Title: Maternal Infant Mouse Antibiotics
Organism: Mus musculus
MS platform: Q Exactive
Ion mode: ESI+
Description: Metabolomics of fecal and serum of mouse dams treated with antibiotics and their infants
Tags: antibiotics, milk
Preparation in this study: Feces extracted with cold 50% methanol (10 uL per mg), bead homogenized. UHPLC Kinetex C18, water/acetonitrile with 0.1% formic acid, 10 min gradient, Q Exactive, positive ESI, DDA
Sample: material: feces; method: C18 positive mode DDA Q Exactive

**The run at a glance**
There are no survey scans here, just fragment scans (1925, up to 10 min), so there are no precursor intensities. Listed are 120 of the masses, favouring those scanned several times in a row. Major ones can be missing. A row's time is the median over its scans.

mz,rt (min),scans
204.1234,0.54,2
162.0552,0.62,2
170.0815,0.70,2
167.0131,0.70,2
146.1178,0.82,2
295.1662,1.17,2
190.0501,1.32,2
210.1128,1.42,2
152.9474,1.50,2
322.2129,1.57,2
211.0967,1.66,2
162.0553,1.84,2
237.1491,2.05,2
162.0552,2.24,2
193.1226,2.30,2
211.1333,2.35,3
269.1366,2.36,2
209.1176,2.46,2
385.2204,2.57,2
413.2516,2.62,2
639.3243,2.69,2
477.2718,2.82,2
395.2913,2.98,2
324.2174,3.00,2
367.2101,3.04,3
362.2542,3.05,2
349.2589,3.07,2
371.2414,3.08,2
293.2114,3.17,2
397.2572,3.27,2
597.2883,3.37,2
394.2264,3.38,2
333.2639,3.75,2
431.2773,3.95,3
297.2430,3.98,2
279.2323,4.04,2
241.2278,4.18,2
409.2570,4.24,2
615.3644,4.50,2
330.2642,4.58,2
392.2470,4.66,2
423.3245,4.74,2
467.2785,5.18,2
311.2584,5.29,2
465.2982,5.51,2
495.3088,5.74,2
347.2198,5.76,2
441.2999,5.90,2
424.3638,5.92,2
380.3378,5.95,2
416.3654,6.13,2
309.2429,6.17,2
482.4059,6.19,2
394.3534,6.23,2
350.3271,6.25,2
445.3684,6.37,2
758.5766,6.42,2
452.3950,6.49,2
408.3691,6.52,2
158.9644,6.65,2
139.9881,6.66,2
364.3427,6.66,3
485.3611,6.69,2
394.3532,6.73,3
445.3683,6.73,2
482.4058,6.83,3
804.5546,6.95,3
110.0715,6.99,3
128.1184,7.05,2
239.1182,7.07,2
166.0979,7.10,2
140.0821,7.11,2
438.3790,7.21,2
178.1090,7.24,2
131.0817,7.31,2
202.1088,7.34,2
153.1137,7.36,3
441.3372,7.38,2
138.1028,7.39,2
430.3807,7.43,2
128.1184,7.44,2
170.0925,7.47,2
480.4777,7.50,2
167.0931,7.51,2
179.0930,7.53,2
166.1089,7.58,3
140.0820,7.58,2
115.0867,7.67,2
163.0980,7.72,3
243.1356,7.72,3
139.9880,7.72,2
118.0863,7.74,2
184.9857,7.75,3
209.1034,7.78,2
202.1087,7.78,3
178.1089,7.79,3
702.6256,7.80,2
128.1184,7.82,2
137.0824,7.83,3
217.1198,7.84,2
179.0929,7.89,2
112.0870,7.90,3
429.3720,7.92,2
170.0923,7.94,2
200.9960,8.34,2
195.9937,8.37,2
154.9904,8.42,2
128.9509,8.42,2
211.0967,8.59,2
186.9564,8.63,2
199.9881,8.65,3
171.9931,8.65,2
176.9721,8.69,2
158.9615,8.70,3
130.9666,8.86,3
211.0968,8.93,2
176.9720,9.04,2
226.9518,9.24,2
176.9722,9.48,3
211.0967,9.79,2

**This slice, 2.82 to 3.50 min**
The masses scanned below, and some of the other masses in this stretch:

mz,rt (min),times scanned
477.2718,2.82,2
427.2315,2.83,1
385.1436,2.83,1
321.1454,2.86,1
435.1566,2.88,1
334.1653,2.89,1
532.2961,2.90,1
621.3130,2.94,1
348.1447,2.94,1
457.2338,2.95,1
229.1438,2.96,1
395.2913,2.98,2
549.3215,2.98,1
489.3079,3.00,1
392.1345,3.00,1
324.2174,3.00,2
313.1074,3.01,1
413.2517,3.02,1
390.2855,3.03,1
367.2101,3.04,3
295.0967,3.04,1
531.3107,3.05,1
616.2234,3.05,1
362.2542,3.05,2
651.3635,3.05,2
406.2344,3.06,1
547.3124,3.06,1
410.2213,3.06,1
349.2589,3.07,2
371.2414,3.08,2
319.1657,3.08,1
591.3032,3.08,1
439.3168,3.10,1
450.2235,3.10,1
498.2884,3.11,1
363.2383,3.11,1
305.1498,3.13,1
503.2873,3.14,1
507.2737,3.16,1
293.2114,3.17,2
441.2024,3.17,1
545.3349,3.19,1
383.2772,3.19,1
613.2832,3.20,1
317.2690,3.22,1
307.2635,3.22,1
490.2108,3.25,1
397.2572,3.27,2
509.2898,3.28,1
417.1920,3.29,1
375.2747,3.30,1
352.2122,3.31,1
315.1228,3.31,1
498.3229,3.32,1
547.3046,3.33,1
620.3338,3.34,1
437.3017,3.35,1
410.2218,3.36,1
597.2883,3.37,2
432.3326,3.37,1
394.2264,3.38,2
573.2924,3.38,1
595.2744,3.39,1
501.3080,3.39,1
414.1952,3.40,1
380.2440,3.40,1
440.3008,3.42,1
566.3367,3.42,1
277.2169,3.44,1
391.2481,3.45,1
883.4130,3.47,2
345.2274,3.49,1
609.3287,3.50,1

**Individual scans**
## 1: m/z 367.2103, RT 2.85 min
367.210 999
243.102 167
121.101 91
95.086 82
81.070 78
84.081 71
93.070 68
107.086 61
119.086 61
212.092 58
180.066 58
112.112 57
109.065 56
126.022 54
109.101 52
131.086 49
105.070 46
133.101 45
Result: By mass alone: 133.101 C10H13+, 131.086 C10H11+, 121.101 C9H13+, 119.086 C9H11+, 112.112 C7H14N+, 109.101 C8H13+, 109.065 C7H9O+, 107.086 C8H11+, 105.070 C8H9+, 95.086 C7H11+, 93.070 C7H9+, 84.081 C5H10N+, 81.070 C6H9+. No formula scored well. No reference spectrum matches.

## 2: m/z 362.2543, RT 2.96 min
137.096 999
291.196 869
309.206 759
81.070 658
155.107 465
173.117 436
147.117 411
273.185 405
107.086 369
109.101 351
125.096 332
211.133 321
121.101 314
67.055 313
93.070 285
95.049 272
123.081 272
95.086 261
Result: Ion C18H36NO6+, likely [M+NH4]+ of C18H32O6; structure open.
Ranked candidates for C18H32O6 [M+NH4]+:
13% delta14-10-PhytoF, CCC(O)C=CC1OC(C(O)CCCCCCCC(=O)O)CC1O
9% delta14-9-PhytoF, CCC(O)C=CC(O)C1CC(O)C(CCCCCCCC(=O)O)O1
4% delta10-13-PhytoF, CCC1OC(C(O)C=CC(O)CCCCCCCC(=O)O)CC1O
4% FA 18:2+4O, CCC(O)C1CC(O)C(C=CC(O)CCCCCCCC(=O)O)O1
70% other
Peak assignments:
309.206 C18H29O4+
291.196 C18H27O3+
273.185 C18H25O2+
173.117 C9H17O3+
155.107 C9H15O2+
147.117 C11H15+
137.096 C9H13O+
125.096 C8H13O+
123.081 C8H11O+
121.101 C9H13+
109.101 C8H13+
107.086 C8H11+
95.086 C7H11+
95.049 C6H7O+
93.070 C7H9+
81.070 C6H9+
67.055 C5H7+

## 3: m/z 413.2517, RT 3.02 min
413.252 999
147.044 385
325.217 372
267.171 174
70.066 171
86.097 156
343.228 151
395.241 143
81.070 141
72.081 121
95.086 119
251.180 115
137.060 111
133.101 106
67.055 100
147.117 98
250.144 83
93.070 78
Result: Mass differences fit H2O to 395.241. By mass alone: 147.117 C11H15+, 137.060 C8H9O2+, 133.101 C10H13+, 95.086 C7H11+, 93.070 C7H9+, 86.097 C5H12N+, 81.070 C6H9+, 72.081 C4H10N+, 70.066 C4H8N+, 67.055 C5H7+. No formula scored well. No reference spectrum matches.

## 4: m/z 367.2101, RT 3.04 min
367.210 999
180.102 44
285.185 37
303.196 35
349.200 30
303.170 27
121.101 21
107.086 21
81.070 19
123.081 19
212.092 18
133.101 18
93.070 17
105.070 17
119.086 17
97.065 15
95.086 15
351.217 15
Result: Comes out with scan 2, and the two masses fit one molecule, C18H32O6, as [M+NH4]+ there and [M+Na]+ here. So this ion is probably C18H32NaO6+.
Peak assignments:
367.210 C18H32NaO6+ precursor
133.101 C10H13+
123.081 C8H11O+
121.101 C9H13+
119.086 C9H11+
107.086 C8H11+
105.070 C8H9+
97.065 C6H9O+
95.086 C7H11+
93.070 C7H9+
81.070 C6H9+

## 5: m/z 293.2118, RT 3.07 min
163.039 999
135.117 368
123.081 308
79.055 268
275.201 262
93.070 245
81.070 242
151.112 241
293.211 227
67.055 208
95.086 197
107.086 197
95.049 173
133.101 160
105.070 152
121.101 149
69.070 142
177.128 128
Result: The ion is C18H29O3+.
Peak assignments:
293.211 C18H29O3+ precursor
275.201 C18H27O2+
177.128 C12H17O+
151.112 C10H15O+
135.117 C10H15+
133.101 C10H13+
123.081 C8H11O+
121.101 C9H13+
107.086 C8H11+
105.070 C8H9+
95.086 C7H11+
95.049 C6H7O+
93.070 C7H9+
81.070 C6H9+
79.055 C6H7+
69.070 C5H9+
67.055 C5H7+

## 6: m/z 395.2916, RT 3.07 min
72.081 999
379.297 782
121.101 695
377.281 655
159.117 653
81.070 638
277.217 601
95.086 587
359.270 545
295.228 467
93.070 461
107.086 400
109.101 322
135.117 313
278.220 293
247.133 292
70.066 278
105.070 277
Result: Best ion formula, uncertain: C22H39N2O4+. A better scan would help confirm this.
Peak assignments:
377.281 C22H37N2O3+
359.270 C22H35N2O2+
295.228 C18H31O3+
277.217 C18H29O2+
159.117 C12H15+
135.117 C10H15+
121.101 C9H13+
109.101 C8H13+
107.086 C8H11+
105.070 C8H9+
95.086 C7H11+
93.070 C7H9+
81.070 C6H9+
72.081 C4H10N+
70.066 C4H8N+

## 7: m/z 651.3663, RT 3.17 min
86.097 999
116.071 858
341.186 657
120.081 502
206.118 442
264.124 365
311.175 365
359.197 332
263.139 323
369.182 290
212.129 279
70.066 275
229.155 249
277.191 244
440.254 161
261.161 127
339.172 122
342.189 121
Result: By mass alone: 120.081 C8H10N+, 116.071 C5H10NO2+, 86.097 C5H12N+, 70.066 C4H8N+. No formula scored well. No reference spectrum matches.

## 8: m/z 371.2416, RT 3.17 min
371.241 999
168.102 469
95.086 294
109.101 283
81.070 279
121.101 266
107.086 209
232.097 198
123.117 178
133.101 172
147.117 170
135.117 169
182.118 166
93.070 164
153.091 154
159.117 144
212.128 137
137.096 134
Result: By mass alone: 168.102 C9H14NO2+, 159.117 C12H15+, 147.117 C11H15+, 137.096 C9H13O+, 135.117 C10H15+, 133.101 C10H13+, 123.117 C9H15+, 121.101 C9H13+, 109.101 C8H13+, 107.086 C8H11+, 95.086 C7H11+, 93.070 C7H9+, 81.070 C6H9+. No formula scored well. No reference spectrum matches.

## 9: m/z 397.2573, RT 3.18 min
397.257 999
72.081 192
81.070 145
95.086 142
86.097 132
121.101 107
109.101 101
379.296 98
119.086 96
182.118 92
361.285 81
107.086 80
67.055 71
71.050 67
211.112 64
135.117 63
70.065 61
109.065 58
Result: By mass alone: 135.117 C10H15+, 121.101 C9H13+, 119.086 C9H11+, 109.101 C8H13+, 109.065 C7H9O+, 107.086 C8H11+, 95.086 C7H11+, 86.097 C5H12N+, 81.070 C6H9+, 72.081 C4H10N+, 71.050 C4H7O+, 70.065 C4H8N+, 67.055 C5H7+. No formula scored well. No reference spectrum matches.

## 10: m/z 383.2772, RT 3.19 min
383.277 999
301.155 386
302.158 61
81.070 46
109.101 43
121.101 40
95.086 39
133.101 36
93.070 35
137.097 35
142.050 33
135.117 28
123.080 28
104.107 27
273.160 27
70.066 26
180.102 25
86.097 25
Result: By mass alone: 142.050 C6H8NO3+, 137.097 C9H13O+, 135.117 C10H15+, 133.101 C10H13+, 123.080 C8H11O+, 121.101 C9H13+, 109.101 C8H13+, 104.107 C5H14NO+, 95.086 C7H11+, 93.070 C7H9+, 86.097 C5H12N+, 81.070 C6H9+, 70.066 C4H8N+. No formula scored well. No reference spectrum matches.

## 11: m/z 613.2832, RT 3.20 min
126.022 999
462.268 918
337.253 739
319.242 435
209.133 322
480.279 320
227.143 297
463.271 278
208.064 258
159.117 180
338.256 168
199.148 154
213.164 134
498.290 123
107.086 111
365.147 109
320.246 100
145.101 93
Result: [M+NH4]+ of C26H45NO10S2; a weak lead is 3-Sulfocholyltaurine, CC(CCC(=O)NCCS(=O)(=O)O)C1CCC2C3C(O)CC4CC(OS(=O)(=O)O)CCC4(C)C3CC(O)C12C or something close to it. Likely class: Steroids and steroid derivatives.
Ranked candidates for C26H45NO10S2 [M+NH4]+:
36% 3-Sulfocholyltaurine, CC(CCC(=O)NCCS(=O)(=O)O)C1CCC2C3C(O)CC4CC(OS(=O)(=O)O)CCC4(C)C3CC(O)C12C
10% CC(CCC(=O)NCCS(=O)(=O)O)C1CCC2C3C(OS(=O)(=O)O)CC4CC(O)CCC4(C)C3CC(O)C12C
54% other
Peak assignments:
227.143 C16H19O+
213.164 C16H21+
208.064 C7H14NO4S+
199.148 C15H19+
159.117 C12H15+
145.101 C11H13+
126.022 C2H8NO3S+
107.086 C8H11+

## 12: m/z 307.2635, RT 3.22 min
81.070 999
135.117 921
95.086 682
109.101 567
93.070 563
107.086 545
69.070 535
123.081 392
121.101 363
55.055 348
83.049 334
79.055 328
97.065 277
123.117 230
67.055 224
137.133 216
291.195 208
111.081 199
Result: By mass alone: 137.133 C10H17+, 135.117 C10H15+, 123.117 C9H15+, 123.081 C8H11O+, 121.101 C9H13+, 111.081 C7H11O+, 109.101 C8H13+, 107.086 C8H11+, 97.065 C6H9O+, 95.086 C7H11+, 93.070 C7H9+, 83.049 C5H7O+, 81.070 C6H9+, 79.055 C6H7+, 69.070 C5H9+, 67.055 C5H7+, 55.055 C4H7+. No formula scored well. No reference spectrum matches.

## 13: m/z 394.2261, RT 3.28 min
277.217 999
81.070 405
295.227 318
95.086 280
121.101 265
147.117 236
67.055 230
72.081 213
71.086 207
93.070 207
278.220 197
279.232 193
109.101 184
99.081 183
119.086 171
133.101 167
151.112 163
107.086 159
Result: Best ion formula, uncertain: C18H36NO6S+.
Peak assignments:
295.227 C18H31O3+
151.112 C10H15O+
147.117 C11H15+
133.101 C10H13+
121.101 C9H13+
119.086 C9H11+
109.101 C8H13+
107.086 C8H11+
99.081 C6H11O+
95.086 C7H11+
93.070 C7H9+
81.070 C6H9+
72.081 C4H10N+
71.086 C5H11+
67.055 C5H7+

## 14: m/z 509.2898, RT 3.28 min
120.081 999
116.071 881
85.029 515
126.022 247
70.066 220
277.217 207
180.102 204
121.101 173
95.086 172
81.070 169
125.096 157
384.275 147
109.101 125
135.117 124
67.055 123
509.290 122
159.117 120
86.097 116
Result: Ion C23H45N2O8S+, likely [M+H]+ of C23H44N2O8S; structure open. A better scan would help confirm this.
Ranked candidates for C23H44N2O8S [M+H]+:
12% C[N+](C)(C)CC(CC(=O)[O-])OC(=O)CCCCCCCCCCCCC(=O)NCCS(=O)(=O)O (in silico)
88% other
Peak assignments:
509.290 C23H45N2O8S+ precursor
384.275 C21H38NO5+
277.217 C18H29O2+
180.102 C10H14NO2+
159.117 C12H15+
135.117 C10H15+
126.022 C2H8NO3S+
125.096 C8H13O+
121.101 C9H13+
120.081 C8H10N+
116.071 C5H10NO2+
109.101 C8H13+
95.086 C7H11+
86.097 C5H12N+
85.029 C4H5O2+
81.070 C6H9+
70.066 C4H8N+
67.055 C5H7+

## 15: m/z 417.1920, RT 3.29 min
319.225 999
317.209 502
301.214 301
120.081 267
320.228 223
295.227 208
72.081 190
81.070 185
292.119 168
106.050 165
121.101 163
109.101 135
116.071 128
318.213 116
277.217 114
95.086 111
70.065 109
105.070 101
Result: By mass alone: 121.101 C9H13+, 120.081 C8H10N+, 116.071 C5H10NO2+, 109.101 C8H13+, 106.050 C3H8NO3+, 105.070 C8H9+, 95.086 C7H11+, 81.070 C6H9+, 72.081 C4H10N+, 70.065 C4H8N+. No formula scored well. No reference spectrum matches.

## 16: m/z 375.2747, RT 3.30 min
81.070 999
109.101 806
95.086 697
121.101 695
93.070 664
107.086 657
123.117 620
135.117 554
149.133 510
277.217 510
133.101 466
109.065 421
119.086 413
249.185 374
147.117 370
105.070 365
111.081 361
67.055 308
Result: C20H39O6+ fits the precursor's mass; [M+H]+ of C20H38O6. Structure not assigned.
Peak assignments:
277.217 C18H29O2+
149.133 C11H17+
147.117 C11H15+
135.117 C10H15+
133.101 C10H13+
123.117 C9H15+
121.101 C9H13+
119.086 C9H11+
111.081 C7H11O+
109.101 C8H13+
109.065 C7H9O+
107.086 C8H11+
105.070 C8H9+
95.086 C7H11+
93.070 C7H9+
81.070 C6H9+
67.055 C5H7+

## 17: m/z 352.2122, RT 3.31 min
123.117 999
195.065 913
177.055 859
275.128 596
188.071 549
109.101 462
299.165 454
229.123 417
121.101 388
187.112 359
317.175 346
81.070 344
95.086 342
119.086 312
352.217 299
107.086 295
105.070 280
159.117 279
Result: The ion is C19H30NO5+.
Peak assignments:
317.175 C19H25O4+
299.165 C19H23O3+
275.128 C16H19O4+
195.065 C10H11O4+
188.071 C11H10NO2+
187.112 C13H15O+
177.055 C10H9O3+
159.117 C12H15+
123.117 C9H15+
121.101 C9H13+
119.086 C9H11+
109.101 C8H13+
107.086 C8H11+
105.070 C8H9+
95.086 C7H11+
81.070 C6H9+

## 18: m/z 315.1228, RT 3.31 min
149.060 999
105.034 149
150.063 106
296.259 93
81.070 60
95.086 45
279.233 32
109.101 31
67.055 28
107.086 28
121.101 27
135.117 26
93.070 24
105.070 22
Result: Likely Diethylene glycol dibenzoate, O=C(OCCOCCOC(=O)c1ccccc1)c1ccccc1 (C18H18O5, [M+H]+).
Ranked candidates for C18H18O5 [M+H]+:
81% Diethylene glycol dibenzoate, O=C(OCCOCCOC(=O)c1ccccc1)c1ccccc1
19% other
Peak assignments:
149.060 C9H9O2+ (*CCOC(=O)c1ccccc1)
105.034 C7H5O+ benzoyl
95.086 C7H11+
81.070 C6H9+

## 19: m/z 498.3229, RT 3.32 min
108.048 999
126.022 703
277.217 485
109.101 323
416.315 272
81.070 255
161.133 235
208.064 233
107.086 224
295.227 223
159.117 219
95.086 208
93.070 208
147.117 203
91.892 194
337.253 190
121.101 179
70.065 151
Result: By mass alone: 161.133 C12H17+, 159.117 C12H15+, 147.117 C11H15+, 121.101 C9H13+, 109.101 C8H13+, 107.086 C8H11+, 95.086 C7H11+, 93.070 C7H9+, 81.070 C6H9+, 70.065 C4H8N+. No formula scored well. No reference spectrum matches.

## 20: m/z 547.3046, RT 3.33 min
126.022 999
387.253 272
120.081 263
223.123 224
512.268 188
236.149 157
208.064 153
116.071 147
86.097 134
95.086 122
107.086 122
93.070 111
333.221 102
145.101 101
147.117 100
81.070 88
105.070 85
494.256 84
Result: Ion C26H47N2O8S+, likely [M+NH4]+ of C26H43NO8S; structure open.
Peak assignments:
512.268 C26H42NO7S+
387.253 C24H35O4+
236.149 C10H22NO5+
223.123 C15H15N2+
208.064 C7H14NO4S+
147.117 C11H15+
145.101 C11H13+
126.022 C2H8NO3S+
120.081 C8H10N+
116.071 C5H10NO2+
107.086 C8H11+
105.070 C8H9+
95.086 C7H11+
93.070 C7H9+
86.097 C5H12N+
81.070 C6H9+

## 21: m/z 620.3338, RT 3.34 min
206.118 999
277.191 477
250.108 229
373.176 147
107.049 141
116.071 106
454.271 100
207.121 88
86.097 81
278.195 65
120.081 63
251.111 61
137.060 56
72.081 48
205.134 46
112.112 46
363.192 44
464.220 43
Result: Best ion formula, uncertain: C35H46N3O7+. A better scan would help confirm this.
Peak assignments:
454.271 C26H36N3O4+
373.176 C20H25N2O5+
363.192 C19H27N2O5+
277.191 C16H25N2O2+
250.108 C13H16NO4+
206.118 C12H16NO2+
205.134 C12H17N2O+
137.060 C8H9O2+
120.081 C8H10N+
116.071 C5H10NO2+
112.112 C7H14N+
107.049 C7H7O+
86.097 C5H12N+
72.081 C4H10N+

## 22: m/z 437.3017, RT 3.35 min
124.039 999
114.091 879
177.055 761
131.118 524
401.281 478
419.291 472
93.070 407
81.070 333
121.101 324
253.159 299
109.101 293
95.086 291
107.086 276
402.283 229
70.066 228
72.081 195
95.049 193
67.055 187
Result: Best ion formula, uncertain: C24H41N2O5+. Another ion of the same compound would help confirm this.
Peak assignments:
419.291 C24H39N2O4+
401.281 C24H37N2O3+
177.055 C10H9O3+
131.118 C6H15N2O+
124.039 C6H6NO2+
121.101 C9H13+
114.091 C6H12NO+
109.101 C8H13+
107.086 C8H11+
95.086 C7H11+
95.049 C6H7O+
93.070 C7H9+
81.070 C6H9+
72.081 C4H10N+
70.066 C4H8N+
67.055 C5H7+

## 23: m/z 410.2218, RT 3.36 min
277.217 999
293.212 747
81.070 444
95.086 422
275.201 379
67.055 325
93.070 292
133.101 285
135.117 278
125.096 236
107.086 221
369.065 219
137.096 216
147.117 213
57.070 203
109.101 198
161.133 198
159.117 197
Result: Best ion formula, uncertain: C18H36NO7S+. A better scan would help confirm this.
Peak assignments:
161.133 C12H17+
159.117 C12H15+
147.117 C11H15+
137.096 C9H13O+
135.117 C10H15+
133.101 C10H13+
125.096 C8H13O+
109.101 C8H13+
107.086 C8H11+
95.086 C7H11+
93.070 C7H9+
81.070 C6H9+
67.055 C5H7+
57.070 C4H9+

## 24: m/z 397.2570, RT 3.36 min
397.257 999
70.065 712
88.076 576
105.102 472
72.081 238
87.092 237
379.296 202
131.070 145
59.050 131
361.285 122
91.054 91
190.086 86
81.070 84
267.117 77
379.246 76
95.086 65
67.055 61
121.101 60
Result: Comes out with scan 16, and together they fit one molecule, C20H38O6, as [M+H]+ there and [M+Na]+ here. From this scan alone: Mass differences fit H2O to 379.246. By mass alone: 131.070 C6H11O3+, 121.101 C9H13+, 105.102 C4H13N2O+, 95.086 C7H11+, 91.054 C7H7+, 88.076 C4H10NO+, 87.092 C4H11N2+, 81.070 C6H9+, 72.081 C4H10N+, 70.065 C4H8N+, 67.055 C5H7+, 59.050 C3H7O+. Tentative formulas, best first: C18H33N6O4+ 0.32. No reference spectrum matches.

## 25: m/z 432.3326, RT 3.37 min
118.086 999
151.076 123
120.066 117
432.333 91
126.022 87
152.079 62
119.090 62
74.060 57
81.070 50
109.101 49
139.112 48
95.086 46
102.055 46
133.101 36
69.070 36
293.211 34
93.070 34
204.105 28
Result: Best ion formula, uncertain: C23H46NO6+. This spectrum alone may not be enough to confirm it.
Peak assignments:
432.333 C23H46NO6+ precursor
151.076 C9H11O2+
139.112 C9H15O+
109.101 C8H13+
95.086 C7H11+
81.070 C6H9+

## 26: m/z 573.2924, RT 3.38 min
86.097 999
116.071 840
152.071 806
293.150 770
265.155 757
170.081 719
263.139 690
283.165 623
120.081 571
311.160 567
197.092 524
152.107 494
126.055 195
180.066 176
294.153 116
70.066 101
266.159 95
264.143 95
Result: Best ion formula, uncertain: C29H41N4O8+. Another ion of the same compound would help confirm this.
Peak assignments:
311.160 C15H23N2O5+
293.150 C15H21N2O4+
283.165 C14H23N2O4+
265.155 C14H21N2O3+
263.139 C14H19N2O3+
197.092 C9H13N2O3+
180.066 C9H10NO3+
170.081 C8H12NO3+
152.107 C9H14NO+
152.071 C8H10NO2+
126.055 C6H8NO2+
120.081 C8H10N+
116.071 C5H10NO2+
86.097 C5H12N+
70.066 C4H8N+

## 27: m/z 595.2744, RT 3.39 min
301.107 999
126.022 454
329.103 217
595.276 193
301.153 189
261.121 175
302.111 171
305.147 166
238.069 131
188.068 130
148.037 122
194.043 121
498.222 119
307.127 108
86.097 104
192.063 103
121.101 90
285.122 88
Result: Ion C29H40N4NaO8+, likely [M+Na]+ of C29H40N4O8; structure open.
Peak assignments:
595.276 C29H40N4NaO8+ precursor
498.222 C24H33N3NaO7+
329.103 C18H17O6+
307.127 C13H20N2NaO5+
305.147 C14H22N2NaO4+
301.153 C15H22N2NaO3+
285.122 C14H18N2NaO3+
261.121 C12H18N2NaO3+
238.069 C9H13NNaO5+
194.043 C7H9NNaO4+
192.063 C8H11NNaO3+
188.068 C9H11NNaO2+
148.037 C6H7NNaO2+
121.101 C9H13+
86.097 C5H12N+

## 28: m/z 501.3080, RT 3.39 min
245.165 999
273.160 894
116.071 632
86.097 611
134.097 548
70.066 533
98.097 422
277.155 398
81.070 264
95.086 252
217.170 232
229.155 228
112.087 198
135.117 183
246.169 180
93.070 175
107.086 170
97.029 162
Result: Ion C27H41N4O5+, likely [M+H]+ of C27H40N4O5; structure open.
Peak assignments:
277.155 C15H21N2O3+
273.160 C16H21N2O2+
245.165 C15H21N2O+
229.155 C11H21N2O3+
217.170 C14H21N2+
135.117 C10H15+
134.097 C9H12N+
116.071 C5H10NO2+
112.087 C5H10N3+
107.086 C8H11+
98.097 C6H12N+
97.029 C5H5O2+
95.086 C7H11+
93.070 C7H9+
86.097 C5H12N+
81.070 C6H9+
70.066 C4H8N+

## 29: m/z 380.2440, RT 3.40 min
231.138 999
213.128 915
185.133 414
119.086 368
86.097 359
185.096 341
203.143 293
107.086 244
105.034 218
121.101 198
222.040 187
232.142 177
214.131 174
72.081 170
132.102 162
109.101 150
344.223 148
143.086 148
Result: Ion C21H34NO5+, likely [M+H]+ of C21H33NO5; structure open.
Peak assignments:
344.223 C21H30NO3+
231.138 C15H19O2+
203.143 C14H19O+
185.133 C14H17+
185.096 C13H13O+
143.086 C11H11+
132.102 C6H14NO2+
121.101 C9H13+
119.086 C9H11+
109.101 C8H13+
107.086 C8H11+
105.034 C7H5O+
86.097 C5H12N+
72.081 C4H10N+

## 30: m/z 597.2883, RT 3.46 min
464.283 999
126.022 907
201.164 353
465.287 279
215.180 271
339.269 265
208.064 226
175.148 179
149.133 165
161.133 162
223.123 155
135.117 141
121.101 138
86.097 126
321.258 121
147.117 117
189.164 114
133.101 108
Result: The ion is C26H49N2O9S2+.
Peak assignments:
339.269 C24H35O+
223.123 C15H15N2+
215.180 C16H23+
208.064 C7H14NO4S+
201.164 C15H21+
189.164 C14H21+
175.148 C13H19+
161.133 C12H17+
149.133 C11H17+
147.117 C11H15+
135.117 C10H15+
133.101 C10H13+
126.022 C2H8NO3S+
121.101 C9H13+
86.097 C5H12N+

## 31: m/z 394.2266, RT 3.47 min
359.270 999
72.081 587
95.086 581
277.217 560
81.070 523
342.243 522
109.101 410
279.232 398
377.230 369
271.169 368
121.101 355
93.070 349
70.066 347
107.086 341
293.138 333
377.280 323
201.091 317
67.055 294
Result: The ion is C18H36NO6S+. A better scan would help confirm this.
Peak assignments:
201.091 C13H13O2+
121.101 C9H13+
109.101 C8H13+
107.086 C8H11+
95.086 C7H11+
93.070 C7H9+
81.070 C6H9+
67.055 C5H7+

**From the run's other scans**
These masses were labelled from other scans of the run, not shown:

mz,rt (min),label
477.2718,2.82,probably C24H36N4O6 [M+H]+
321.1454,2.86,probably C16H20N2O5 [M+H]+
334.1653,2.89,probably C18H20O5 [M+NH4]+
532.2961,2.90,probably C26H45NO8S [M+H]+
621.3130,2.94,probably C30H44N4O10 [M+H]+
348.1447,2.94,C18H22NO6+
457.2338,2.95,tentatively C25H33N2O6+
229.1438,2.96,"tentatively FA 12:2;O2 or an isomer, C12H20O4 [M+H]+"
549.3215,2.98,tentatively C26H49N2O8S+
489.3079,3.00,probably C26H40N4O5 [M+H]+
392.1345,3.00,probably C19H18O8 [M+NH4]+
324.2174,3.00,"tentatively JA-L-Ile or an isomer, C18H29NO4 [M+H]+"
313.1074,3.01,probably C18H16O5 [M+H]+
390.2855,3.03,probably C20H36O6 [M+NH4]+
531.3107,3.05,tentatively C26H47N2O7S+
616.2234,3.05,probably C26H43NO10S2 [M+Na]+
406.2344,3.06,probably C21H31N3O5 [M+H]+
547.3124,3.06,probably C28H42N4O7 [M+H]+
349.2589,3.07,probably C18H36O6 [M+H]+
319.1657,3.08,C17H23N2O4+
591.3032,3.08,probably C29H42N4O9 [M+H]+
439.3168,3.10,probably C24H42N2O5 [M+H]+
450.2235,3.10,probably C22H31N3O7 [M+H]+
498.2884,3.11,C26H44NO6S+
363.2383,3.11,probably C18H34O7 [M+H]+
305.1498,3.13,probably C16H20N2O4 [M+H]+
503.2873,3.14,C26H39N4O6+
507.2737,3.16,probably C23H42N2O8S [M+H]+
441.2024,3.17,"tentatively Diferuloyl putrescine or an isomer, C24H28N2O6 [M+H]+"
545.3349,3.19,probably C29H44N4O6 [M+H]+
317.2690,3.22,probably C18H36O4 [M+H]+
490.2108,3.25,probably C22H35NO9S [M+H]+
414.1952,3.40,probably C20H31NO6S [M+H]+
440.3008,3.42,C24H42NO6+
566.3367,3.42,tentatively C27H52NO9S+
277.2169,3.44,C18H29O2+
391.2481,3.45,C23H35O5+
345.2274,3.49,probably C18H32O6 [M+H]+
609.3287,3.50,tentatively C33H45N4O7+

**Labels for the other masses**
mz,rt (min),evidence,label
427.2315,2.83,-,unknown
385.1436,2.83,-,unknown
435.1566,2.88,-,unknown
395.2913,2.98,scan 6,tentatively C22H39N2O4+
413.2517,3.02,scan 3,unknown
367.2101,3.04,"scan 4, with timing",probably [M+Na]+ of the molecule that gives 362.2542 (C18H32O6)
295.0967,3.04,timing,probably [M+H-H2O]+ of the molecule that gives 313.1074 (C18H16O5)
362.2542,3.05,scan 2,probably C18H32O6 [M+NH4]+
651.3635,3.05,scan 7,unknown
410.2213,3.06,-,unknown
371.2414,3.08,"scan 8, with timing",probably [M+Na]+ of the molecule that gives 349.2589 (C18H36O6)
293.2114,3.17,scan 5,C18H29O3+
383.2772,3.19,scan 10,unknown
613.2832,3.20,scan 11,"tentatively 3-Sulfocholyltaurine or an isomer, C26H45NO10S2 [M+NH4]+"
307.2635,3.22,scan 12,unknown
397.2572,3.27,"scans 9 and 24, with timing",probably [M+Na]+ of the molecule that gives 375.2747 (C20H38O6)
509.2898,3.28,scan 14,probably C23H44N2O8S [M+H]+
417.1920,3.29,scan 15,unknown
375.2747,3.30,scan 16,probably C20H38O6 [M+H]+
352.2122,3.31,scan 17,C19H30NO5+
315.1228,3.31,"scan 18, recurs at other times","likely Diethylene glycol dibenzoate, C18H18O5 [M+H]+, usually a lab contaminant (perhaps background, or a peak's tail)"
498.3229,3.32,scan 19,unknown
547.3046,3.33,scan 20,probably C26H43NO8S [M+NH4]+
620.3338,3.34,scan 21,tentatively C35H46N3O7+
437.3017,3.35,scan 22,tentatively C24H41N2O5+
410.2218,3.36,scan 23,tentatively C18H36NO7S+
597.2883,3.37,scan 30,C26H49N2O9S2+
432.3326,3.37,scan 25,tentatively C23H46NO6+
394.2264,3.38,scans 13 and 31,tentatively C18H36NO6S+
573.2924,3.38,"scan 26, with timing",probably [M+H]+ of the molecule that gives 595.2744 (C29H40N4O8)
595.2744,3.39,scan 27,probably C29H40N4O8 [M+Na]+
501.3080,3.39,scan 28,probably C27H40N4O5 [M+H]+
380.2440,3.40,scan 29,probably C21H33NO5 [M+H]+
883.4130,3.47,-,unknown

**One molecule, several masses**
- At 3.01 min, 2 masses probably come from one molecule, C18H16O5: 313.1074 [M+H]+ and 295.0967 [M+H-H2O]+.
- At 3.05 min, 2 masses probably come from one molecule, C18H32O6: 362.2542 [M+NH4]+ and 367.2101 [M+Na]+.
- At 3.07 min, 2 masses probably come from one molecule, C18H36O6: 349.2589 [M+H]+ and 371.2414 [M+Na]+.
- At 3.30 min, 2 masses probably come from one molecule, C20H38O6: 375.2747 [M+H]+ and 397.2572 [M+Na]+.
- At 3.39 min, 2 masses probably come from one molecule, C29H40N4O8: 595.2744 [M+Na]+ and 573.2924 [M+H]+.